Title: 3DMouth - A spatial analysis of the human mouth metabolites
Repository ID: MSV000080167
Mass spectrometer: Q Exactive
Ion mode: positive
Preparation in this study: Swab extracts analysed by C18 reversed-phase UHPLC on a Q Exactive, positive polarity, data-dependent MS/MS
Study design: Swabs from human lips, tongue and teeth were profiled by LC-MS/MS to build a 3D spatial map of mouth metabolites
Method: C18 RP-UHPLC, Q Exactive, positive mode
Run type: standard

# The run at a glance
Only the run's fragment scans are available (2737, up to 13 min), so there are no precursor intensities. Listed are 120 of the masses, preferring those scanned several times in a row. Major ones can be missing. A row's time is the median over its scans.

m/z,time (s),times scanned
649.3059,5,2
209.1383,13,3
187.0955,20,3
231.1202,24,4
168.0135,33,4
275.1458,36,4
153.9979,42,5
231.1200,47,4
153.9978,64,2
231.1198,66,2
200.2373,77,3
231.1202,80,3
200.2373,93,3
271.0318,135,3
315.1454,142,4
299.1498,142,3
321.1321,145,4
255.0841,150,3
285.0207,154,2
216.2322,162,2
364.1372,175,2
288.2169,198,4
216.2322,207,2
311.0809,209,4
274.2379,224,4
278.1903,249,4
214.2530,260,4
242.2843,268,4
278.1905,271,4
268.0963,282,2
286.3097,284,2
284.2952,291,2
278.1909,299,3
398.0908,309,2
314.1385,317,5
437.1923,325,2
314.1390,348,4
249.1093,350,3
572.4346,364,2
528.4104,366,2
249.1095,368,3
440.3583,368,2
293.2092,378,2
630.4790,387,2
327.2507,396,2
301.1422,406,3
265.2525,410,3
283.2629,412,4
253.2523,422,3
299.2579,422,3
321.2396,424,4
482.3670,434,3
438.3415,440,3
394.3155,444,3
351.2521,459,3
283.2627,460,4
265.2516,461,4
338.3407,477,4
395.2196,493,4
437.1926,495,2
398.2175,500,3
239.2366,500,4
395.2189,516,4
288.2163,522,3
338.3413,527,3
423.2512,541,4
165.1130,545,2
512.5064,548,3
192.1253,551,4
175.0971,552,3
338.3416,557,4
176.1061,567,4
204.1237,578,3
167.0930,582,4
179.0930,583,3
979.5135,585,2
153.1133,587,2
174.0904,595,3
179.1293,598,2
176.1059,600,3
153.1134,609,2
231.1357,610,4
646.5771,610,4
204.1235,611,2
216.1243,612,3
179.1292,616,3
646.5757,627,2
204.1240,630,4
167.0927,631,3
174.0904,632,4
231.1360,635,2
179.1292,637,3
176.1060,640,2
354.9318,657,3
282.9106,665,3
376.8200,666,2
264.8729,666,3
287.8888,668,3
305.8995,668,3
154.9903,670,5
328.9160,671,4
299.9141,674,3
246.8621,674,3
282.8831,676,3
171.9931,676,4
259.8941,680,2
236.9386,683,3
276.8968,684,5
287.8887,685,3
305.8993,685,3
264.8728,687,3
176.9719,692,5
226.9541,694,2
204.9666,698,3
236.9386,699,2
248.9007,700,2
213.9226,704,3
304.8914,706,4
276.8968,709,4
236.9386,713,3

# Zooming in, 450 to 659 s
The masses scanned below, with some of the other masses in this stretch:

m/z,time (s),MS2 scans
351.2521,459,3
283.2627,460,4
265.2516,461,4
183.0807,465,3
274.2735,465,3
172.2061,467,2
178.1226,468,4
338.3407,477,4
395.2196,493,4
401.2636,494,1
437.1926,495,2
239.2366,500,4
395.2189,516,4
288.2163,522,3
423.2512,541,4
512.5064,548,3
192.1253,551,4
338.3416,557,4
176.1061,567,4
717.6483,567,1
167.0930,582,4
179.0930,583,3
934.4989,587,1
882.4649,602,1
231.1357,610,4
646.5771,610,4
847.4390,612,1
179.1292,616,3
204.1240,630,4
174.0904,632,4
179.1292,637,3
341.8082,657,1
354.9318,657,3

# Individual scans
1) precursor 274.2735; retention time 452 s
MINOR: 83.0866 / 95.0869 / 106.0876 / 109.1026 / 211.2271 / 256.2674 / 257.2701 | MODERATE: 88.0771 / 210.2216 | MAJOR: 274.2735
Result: Tentative composition C16H36NO2+. A better scan would help confirm this.
Annotated peaks: 274.2735 C16H36NO2+ precursor; 210.2216 C14H28N+; 109.1026 C8H13+; 95.0869 C7H11+; 83.0866 C6H11+

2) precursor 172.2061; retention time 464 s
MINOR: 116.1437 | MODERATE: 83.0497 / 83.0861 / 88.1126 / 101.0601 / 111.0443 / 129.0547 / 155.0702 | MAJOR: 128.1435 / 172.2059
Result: Tentative composition C11H26N+. This spectrum alone may not be enough to confirm it.

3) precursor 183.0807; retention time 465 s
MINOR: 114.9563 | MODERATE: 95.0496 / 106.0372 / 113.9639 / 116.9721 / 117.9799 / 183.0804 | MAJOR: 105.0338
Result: [M+H]+ of C13H10O, probably Benzophenone, O=C(c1ccccc1)c1ccccc1. Class: Benzene and substituted derivatives.
Ranked candidates for C13H10O [M+H]+: 78% Benzophenone, O=C(c1ccccc1)c1ccccc1; 22% something else
Annotated peaks: 183.0804 C13H11O+ precursor; 105.0338 C7H5O+ benzoyl; 95.0496 C6H7O+ loss of C7H4

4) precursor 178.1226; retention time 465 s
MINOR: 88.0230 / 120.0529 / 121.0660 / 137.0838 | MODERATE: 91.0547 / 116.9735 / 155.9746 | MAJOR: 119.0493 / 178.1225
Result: The ion is C11H16NO+. A better scan would help confirm this.
Annotated peaks: 178.1225 C11H16NO+ precursor; 121.0660 C8H9O+ loss of C3H7N; 119.0493 C8H7O+ loss of C3H9N; 91.0547 C7H7+ loss of C4H9NO

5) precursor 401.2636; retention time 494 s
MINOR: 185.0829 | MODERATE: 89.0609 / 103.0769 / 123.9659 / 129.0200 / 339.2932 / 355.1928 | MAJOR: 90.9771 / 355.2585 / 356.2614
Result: Neutral losses: CH2O2 to 355.2585. By mass alone: 103.0769 C5H11O2+, 89.0609 C4H9O2+.

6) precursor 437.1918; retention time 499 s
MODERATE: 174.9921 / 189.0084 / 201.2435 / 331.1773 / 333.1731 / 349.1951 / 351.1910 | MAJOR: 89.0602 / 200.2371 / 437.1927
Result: Neutral losses: C3H2O3 to 351.1910. By mass alone: 89.0602 C4H9O2+. Commonly read as 89.0602 (polyethylene glycol unit), though other structures fit.

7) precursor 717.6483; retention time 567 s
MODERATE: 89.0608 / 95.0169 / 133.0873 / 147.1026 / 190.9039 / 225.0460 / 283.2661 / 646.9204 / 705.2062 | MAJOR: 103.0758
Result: By mass alone: 89.0608 C4H9O2+. Formula candidates: C45H85N2O4+ 0.09.

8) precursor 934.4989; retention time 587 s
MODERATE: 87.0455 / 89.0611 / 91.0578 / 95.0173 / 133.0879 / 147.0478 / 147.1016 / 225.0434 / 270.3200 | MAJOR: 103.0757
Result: By mass alone: 89.0611 C4H9O2+, 87.0455 C4H7O2+.

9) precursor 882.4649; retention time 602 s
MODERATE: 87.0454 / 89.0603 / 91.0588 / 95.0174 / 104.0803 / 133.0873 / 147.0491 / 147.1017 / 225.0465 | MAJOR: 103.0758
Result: By mass alone: 89.0603 C4H9O2+, 87.0454 C4H7O2+.

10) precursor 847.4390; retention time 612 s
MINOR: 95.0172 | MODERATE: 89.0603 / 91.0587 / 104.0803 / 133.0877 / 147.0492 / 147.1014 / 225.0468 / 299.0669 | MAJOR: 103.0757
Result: Tentative composition C38H71O18S+.
Ranked candidates for C38H70O18S [M+H]+: 11% COCCOCCOCCOCCOCCOCCOCCOCCOCCOCCOCCOCCOCCOCCOCCOS(=O)(=O)c1ccc(C)cc1; 89% something else
Annotated peaks: 147.1014 C7H15O3+; 147.0492 C6H11O2S+; 133.0877 C6H13O3+; 103.0757 C5H11O2+; 95.0172 C2H7O2S+; 91.0587 C4H11S+; 89.0603 C4H9O2+

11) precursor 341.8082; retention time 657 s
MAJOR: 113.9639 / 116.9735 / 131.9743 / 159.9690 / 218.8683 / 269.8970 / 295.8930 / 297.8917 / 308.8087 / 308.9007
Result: Likely inorganic or metal-containing ion.

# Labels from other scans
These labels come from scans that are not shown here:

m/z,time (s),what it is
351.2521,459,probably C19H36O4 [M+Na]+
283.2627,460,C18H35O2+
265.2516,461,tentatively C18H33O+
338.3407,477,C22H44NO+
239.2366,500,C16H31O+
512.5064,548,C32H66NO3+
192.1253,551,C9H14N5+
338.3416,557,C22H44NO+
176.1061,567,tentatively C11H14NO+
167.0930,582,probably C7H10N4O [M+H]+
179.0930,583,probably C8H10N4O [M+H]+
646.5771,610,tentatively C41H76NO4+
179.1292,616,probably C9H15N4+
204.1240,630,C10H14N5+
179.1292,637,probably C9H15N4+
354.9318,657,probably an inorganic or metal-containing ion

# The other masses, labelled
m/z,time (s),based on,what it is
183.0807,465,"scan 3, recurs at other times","likely Benzophenone, C13H10O [M+H]+, usually a lab contaminant (perhaps background, or a peak's tail)"
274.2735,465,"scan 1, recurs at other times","tentatively C16H36NO2+ (perhaps background, or a peak's tail)"
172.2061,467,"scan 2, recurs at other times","tentatively C11H26N+ (perhaps background, or a peak's tail)"
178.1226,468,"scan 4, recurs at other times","probably C11H16NO+ (perhaps background, or a peak's tail)"
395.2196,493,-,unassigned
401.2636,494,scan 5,unassigned
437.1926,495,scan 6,unassigned
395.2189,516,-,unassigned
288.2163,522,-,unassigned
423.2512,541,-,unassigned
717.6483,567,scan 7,unassigned
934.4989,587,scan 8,unassigned
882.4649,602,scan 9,unassigned
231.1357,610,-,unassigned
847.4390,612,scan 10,tentatively C38H71O18S+
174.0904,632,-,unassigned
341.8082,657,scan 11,probably an inorganic or metal-containing ion